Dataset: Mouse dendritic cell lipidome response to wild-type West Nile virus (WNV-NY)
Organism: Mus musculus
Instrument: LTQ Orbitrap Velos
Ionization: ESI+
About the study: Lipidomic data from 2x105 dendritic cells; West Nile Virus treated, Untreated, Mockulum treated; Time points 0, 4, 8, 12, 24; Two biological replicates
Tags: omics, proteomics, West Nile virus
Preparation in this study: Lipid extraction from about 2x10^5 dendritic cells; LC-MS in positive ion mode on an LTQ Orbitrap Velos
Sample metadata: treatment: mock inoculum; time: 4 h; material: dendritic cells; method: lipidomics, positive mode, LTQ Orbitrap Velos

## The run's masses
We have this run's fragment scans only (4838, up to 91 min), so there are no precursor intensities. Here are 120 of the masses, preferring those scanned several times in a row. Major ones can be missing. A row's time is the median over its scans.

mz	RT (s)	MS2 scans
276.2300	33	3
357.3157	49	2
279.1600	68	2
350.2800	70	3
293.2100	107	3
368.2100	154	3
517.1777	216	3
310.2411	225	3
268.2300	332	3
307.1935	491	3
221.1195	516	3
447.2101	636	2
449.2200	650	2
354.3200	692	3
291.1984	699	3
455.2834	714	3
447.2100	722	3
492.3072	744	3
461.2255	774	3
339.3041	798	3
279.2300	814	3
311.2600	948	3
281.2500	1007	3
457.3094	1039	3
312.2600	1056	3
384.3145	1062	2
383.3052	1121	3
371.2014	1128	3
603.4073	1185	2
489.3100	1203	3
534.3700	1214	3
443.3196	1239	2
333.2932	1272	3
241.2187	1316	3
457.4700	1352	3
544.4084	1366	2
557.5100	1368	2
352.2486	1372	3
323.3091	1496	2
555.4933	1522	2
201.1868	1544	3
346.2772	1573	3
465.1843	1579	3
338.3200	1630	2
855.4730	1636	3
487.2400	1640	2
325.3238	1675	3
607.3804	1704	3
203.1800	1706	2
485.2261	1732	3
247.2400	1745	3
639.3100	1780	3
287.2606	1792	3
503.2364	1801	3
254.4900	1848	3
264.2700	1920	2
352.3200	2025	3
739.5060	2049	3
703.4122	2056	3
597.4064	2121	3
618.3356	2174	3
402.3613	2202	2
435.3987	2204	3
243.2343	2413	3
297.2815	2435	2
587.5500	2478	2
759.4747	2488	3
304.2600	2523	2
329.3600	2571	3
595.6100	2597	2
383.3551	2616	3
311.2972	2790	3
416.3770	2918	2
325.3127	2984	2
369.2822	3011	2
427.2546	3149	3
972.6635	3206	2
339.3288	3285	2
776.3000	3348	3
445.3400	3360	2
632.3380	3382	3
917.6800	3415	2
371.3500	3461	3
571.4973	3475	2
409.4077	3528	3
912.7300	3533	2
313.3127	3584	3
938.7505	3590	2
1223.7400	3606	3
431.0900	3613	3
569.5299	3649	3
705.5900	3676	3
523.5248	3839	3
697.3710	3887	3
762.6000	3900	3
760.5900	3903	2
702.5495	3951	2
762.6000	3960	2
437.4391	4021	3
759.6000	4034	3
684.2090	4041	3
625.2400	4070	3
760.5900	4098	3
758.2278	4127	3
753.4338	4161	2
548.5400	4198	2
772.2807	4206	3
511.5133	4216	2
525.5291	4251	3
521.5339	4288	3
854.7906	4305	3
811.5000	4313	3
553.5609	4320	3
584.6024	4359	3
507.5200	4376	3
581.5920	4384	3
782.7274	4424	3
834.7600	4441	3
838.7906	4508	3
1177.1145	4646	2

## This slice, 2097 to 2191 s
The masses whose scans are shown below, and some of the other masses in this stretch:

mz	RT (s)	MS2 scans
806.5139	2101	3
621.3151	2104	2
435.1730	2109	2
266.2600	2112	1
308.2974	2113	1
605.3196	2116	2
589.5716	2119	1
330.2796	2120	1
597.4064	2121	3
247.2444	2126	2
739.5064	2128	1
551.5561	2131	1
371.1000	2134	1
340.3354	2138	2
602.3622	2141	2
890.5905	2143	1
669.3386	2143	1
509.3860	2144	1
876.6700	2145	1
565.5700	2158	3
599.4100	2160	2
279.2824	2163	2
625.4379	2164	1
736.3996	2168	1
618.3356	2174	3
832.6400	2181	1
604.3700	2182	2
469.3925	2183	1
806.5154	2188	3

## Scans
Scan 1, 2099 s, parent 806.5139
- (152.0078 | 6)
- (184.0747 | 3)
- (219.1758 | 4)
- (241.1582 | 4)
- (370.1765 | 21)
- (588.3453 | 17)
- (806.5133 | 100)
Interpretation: Tentatively CC(C)Cc1cc(Cn2c(=O)n(Cc3cc(CC(C)C)c(O)c(C(C)(C)C)c3)c(=O)n(Cc3cc(CC(C)C)c(O)c(C(C)(C)C)c3)c2=O)cc(C(C)(C)C)c1O or a related isomer (C48H69N3O6, [M+Na]+). Likely class: Benzene and substituted derivatives.
Peak assignments:
  806.5133 C48H69N3NaO6+ (precursor)
  588.3453 C33H47N3NaO5+
  370.1765 C18H25N3NaO4+
  241.1582 C15H22NaO+
  219.1758 C15H23O+
  184.0747 C10H11NNaO+
  152.0078 C3H3N3NaO3+

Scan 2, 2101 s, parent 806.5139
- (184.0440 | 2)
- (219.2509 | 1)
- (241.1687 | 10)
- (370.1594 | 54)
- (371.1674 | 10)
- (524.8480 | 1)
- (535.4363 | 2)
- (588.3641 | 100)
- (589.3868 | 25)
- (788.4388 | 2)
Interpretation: Likely formula C48H69N3O6 ([M+Na]+, ion C48H69N3NaO6+). Likely class: Benzene and substituted derivatives. A better scan would help confirm this.
Peak assignments:
  589.3868 C45H49+
  588.3641 C39H49NaO3+•
  371.1674 C25H23O3+
  241.1687 C14H22N2Na+

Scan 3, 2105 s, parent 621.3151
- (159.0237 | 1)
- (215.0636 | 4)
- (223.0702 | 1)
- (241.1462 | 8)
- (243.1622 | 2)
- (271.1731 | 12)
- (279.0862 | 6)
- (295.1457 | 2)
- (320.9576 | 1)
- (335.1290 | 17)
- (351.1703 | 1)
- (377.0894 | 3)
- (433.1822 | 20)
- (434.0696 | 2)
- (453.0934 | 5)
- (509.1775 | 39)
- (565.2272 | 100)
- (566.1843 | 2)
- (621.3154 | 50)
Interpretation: Composition C33H51O7P2+; not identified further. A better scan would help confirm this. Much of the strong signal is not assigned to this ion.

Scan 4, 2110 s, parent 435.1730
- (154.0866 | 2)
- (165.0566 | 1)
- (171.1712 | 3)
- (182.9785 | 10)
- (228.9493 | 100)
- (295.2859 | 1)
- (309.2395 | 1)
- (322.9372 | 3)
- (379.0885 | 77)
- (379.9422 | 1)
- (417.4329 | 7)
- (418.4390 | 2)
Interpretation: Ion formula probably C19H33O7P2+. A better scan would help confirm this. Much of the strong signal is not assigned to this ion.

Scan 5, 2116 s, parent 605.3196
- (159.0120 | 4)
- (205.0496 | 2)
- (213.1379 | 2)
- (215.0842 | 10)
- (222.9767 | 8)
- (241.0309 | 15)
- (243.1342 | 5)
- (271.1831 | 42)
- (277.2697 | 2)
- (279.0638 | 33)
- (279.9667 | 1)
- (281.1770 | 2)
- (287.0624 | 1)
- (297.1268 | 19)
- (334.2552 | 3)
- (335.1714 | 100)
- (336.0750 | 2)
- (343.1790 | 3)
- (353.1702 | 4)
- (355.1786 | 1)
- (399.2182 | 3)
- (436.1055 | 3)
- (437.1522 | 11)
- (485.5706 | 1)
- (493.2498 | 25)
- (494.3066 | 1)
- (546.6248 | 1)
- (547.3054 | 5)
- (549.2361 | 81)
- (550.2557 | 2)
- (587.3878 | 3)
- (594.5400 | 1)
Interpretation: Composition C33H51O6P2+; not identified further. A better scan would help confirm this.

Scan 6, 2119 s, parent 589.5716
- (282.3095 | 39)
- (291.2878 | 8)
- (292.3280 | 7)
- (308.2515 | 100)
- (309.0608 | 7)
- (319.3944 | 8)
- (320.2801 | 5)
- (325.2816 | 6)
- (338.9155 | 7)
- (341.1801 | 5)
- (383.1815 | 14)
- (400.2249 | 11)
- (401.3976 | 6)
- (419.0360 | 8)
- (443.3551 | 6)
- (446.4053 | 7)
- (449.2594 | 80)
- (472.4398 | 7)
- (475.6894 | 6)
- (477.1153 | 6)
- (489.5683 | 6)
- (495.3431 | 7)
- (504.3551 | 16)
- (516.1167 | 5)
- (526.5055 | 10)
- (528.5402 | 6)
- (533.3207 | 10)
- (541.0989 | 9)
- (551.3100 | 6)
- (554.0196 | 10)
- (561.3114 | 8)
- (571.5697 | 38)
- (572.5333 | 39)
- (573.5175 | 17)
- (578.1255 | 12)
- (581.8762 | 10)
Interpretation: Ion formula probably C38H73N2O2+.

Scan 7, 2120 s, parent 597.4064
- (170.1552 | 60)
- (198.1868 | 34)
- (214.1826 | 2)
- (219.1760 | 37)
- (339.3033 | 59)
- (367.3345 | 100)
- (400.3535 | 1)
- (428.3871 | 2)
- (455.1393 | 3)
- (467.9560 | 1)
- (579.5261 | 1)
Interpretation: Tentatively Cn1c(=O)n(Cc2cc(C(C)(C)C)c(O)c(C(C)(C)C)c2)c(=O)n(Cc2cc(C(C)(C)C)c(O)c(C(C)(C)C)c2)c1=O (C34H49N3O5, [M+NH4]+). Another ion of the same compound would help confirm this.
Peak assignments:
  367.3345 C22H43N2O2+
  339.3033 C20H39N2O2+
  219.1760 C15H23O+
  198.1868 C12H24NO+
  170.1552 C10H20NO+

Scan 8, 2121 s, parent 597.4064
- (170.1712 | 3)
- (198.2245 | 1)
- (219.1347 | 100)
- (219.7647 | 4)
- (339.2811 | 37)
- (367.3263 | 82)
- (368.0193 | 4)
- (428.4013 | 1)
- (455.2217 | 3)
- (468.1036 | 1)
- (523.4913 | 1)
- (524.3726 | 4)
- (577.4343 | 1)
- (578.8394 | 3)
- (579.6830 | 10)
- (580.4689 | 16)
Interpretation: Ion formula probably C34H53N4O5+. Another ion of the same compound would help confirm this.
Peak assignments:
  367.3263 C26H41N+•
  339.2811 C23H35N2+

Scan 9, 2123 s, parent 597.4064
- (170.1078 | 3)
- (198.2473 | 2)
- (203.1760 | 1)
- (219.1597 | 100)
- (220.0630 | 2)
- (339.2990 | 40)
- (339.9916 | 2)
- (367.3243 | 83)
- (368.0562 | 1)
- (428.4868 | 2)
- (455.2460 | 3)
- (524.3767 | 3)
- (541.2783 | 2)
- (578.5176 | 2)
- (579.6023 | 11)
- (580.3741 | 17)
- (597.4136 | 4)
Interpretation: Tentatively Cn1c(=O)n(Cc2cc(C(C)(C)C)c(O)c(C(C)(C)C)c2)c(=O)n(Cc2cc(C(C)(C)C)c(O)c(C(C)(C)C)c2)c1=O (C34H49N3O5, [M+NH4]+). Another ion of the same compound would help confirm this.
Peak assignments:
  367.3243 C23H43O3+

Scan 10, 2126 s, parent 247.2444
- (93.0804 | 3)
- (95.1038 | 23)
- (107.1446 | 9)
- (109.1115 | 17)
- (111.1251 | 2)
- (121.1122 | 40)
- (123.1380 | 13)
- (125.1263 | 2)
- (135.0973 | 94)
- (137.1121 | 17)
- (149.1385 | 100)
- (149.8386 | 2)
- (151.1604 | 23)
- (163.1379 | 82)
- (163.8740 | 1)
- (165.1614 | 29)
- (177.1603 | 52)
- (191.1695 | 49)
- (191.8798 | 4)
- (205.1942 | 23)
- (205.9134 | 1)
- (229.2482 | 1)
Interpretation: Composition C18H31+; not identified further. A better scan would help confirm this. Much of the strong signal is not assigned to this ion.

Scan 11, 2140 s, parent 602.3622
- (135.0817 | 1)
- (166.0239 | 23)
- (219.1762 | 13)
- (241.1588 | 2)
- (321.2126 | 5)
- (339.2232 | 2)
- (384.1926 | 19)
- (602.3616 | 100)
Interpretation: Tentatively Cn1c(=O)n(Cc2cc(C(C)(C)C)c(O)c(C(C)(C)C)c2)c(=O)n(Cc2cc(C(C)(C)C)c(O)c(C(C)(C)C)c2)c1=O or a related isomer (C34H49N3O5, [M+Na]+). Likely class: Benzene and substituted derivatives.
Structure candidates for C34H49N3O5 [M+Na]+, most likely first:
  Cn1c(=O)n(Cc2cc(C(C)(C)C)c(O)c(C(C)(C)C)c2)c(=O)n(Cc2cc(C(C)(C)C)c(O)c(C(C)(C)C)c2)c1=O 45%
  none of these 55%
Peak assignments:
  602.3616 C34H49N3NaO5+ (precursor)
  384.1926 C19H27N3NaO4+
  321.2126 C22H27NO+•
  241.1588 C15H22NaO+
  219.1762 C15H23O+
  166.0239 C4H5N3NaO3+

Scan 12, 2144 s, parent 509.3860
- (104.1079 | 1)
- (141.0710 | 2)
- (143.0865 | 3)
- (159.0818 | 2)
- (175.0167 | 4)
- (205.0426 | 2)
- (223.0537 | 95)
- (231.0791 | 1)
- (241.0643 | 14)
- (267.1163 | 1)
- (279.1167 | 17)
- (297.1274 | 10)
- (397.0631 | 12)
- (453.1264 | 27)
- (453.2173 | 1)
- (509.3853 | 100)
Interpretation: Tentative formulas, best first: C28H54NaO6+ 0.11. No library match.

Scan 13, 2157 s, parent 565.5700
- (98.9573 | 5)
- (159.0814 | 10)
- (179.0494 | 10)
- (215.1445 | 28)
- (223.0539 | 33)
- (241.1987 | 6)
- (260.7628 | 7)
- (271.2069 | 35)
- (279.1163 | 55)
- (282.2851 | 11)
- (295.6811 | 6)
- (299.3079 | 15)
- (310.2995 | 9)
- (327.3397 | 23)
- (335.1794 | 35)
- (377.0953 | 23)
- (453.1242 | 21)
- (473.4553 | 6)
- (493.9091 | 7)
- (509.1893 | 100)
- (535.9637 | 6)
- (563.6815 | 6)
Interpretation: Ion formula probably C36H73N2O2+.

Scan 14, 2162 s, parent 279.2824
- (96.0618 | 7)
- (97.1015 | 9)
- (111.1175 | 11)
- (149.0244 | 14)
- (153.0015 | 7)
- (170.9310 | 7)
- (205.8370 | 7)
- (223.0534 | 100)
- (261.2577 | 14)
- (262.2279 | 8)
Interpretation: No confident formula. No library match.

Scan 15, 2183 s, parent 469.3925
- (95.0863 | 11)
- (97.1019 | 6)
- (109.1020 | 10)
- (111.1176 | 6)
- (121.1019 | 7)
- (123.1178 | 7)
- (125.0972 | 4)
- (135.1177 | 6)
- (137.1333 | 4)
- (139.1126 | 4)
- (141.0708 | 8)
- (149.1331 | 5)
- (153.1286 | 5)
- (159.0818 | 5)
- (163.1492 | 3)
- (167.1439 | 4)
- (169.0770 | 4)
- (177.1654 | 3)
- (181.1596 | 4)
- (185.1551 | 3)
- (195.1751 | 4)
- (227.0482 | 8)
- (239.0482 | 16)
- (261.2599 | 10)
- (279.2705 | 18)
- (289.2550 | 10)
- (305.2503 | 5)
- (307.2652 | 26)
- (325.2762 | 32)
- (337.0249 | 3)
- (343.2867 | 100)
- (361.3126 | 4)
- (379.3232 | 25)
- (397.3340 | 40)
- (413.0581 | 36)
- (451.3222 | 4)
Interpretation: By mass alone: 149.1331 C11H17+, 141.0708 C11H9+, 135.1177 C10H15+, 123.1178 C9H15+, 121.1019 C9H13+, 111.1176 C8H15+, 109.1020 C8H13+, 97.1019 C7H13+, 95.0863 C7H11+. No confident formula. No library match.

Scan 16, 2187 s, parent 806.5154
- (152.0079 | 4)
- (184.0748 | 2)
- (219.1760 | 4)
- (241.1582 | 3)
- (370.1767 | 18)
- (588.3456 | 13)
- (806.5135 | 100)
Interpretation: Tentatively CC(C)Cc1cc(Cn2c(=O)n(Cc3cc(CC(C)C)c(O)c(C(C)(C)C)c3)c(=O)n(Cc3cc(CC(C)C)c(O)c(C(C)(C)C)c3)c2=O)cc(C(C)(C)C)c1O or a related isomer (C48H69N3O6, [M+Na]+). Likely class: Benzene and substituted derivatives.
Peak assignments:
  806.5135 C48H69N3NaO6+ (precursor)
  588.3456 C33H47N3NaO5+
  370.1767 C18H25N3NaO4+
  241.1582 C15H22NaO+
  219.1760 C15H23O+
  184.0748 C10H11NNaO+
  152.0079 C3H3N3NaO3+

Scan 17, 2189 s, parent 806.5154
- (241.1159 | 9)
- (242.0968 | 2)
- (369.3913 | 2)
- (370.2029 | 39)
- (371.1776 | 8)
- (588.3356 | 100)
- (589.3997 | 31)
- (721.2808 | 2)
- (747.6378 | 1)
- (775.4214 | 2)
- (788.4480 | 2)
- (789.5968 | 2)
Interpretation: Likely formula C48H69N3O6 ([M+Na]+, ion C48H69N3NaO6+). Likely class: Benzene and substituted derivatives. A better scan would help confirm this.
Peak assignments:
  371.1776 C24H23N2O2+

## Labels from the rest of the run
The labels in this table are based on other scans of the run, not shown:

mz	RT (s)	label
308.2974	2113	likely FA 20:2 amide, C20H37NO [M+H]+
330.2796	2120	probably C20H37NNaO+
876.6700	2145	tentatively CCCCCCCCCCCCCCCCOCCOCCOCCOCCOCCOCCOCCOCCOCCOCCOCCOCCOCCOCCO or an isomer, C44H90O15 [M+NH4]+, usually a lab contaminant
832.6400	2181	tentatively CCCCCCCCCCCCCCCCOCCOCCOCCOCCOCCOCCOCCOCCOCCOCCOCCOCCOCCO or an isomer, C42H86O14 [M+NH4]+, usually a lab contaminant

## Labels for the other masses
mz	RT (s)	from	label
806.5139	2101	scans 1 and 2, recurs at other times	tentatively CC(C)Cc1cc(Cn2c(=O)n(Cc3cc(CC(C)C)c(O)c(C(C)(C)C)c3)c(=O)n(Cc3cc(CC(C)C)c(O)c(C(C)(C)C)c3)c2=O)cc(C(C)(C)C)c1O or an isomer, C48H69N3O6 [M+Na]+, usually a lab contaminant (perhaps background, or a peak's tail)
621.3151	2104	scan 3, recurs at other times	probably C33H51O7P2+ (the spectrum may be mixed) (perhaps background, or a peak's tail)
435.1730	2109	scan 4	tentatively C19H33O7P2+ (the spectrum may be mixed)
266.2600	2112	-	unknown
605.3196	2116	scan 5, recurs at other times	probably C33H51O6P2+ (perhaps background, or a peak's tail)
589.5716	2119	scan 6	tentatively C38H73N2O2+
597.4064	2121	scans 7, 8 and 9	tentatively Cn1c(=O)n(Cc2cc(C(C)(C)C)c(O)c(C(C)(C)C)c2)c(=O)n(Cc2cc(C(C)(C)C)c(O)c(C(C)(C)C)c2)c1=O, C34H49N3O5 [M+NH4]+, usually a lab contaminant
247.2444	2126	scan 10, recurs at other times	probably C18H31+ (the spectrum may be mixed) (perhaps background, or a peak's tail)
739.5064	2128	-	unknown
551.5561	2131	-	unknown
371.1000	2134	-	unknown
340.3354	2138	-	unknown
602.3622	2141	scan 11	tentatively Cn1c(=O)n(Cc2cc(C(C)(C)C)c(O)c(C(C)(C)C)c2)c(=O)n(Cc2cc(C(C)(C)C)c(O)c(C(C)(C)C)c2)c1=O or an isomer, C34H49N3O5 [M+Na]+, usually a lab contaminant
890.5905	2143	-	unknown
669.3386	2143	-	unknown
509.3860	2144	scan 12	unknown
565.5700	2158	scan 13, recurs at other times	tentatively C36H73N2O2+ (perhaps background, or a peak's tail)
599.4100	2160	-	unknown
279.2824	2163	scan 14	unknown
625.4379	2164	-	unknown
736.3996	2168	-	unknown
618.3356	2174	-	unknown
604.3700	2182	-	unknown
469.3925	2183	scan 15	unknown
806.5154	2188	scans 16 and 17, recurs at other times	tentatively CC(C)Cc1cc(Cn2c(=O)n(Cc3cc(CC(C)C)c(O)c(C(C)(C)C)c3)c(=O)n(Cc3cc(CC(C)C)c(O)c(C(C)(C)C)c3)c2=O)cc(C(C)(C)C)c1O or an isomer, C48H69N3O6 [M+Na]+, usually a lab contaminant (perhaps background, or a peak's tail)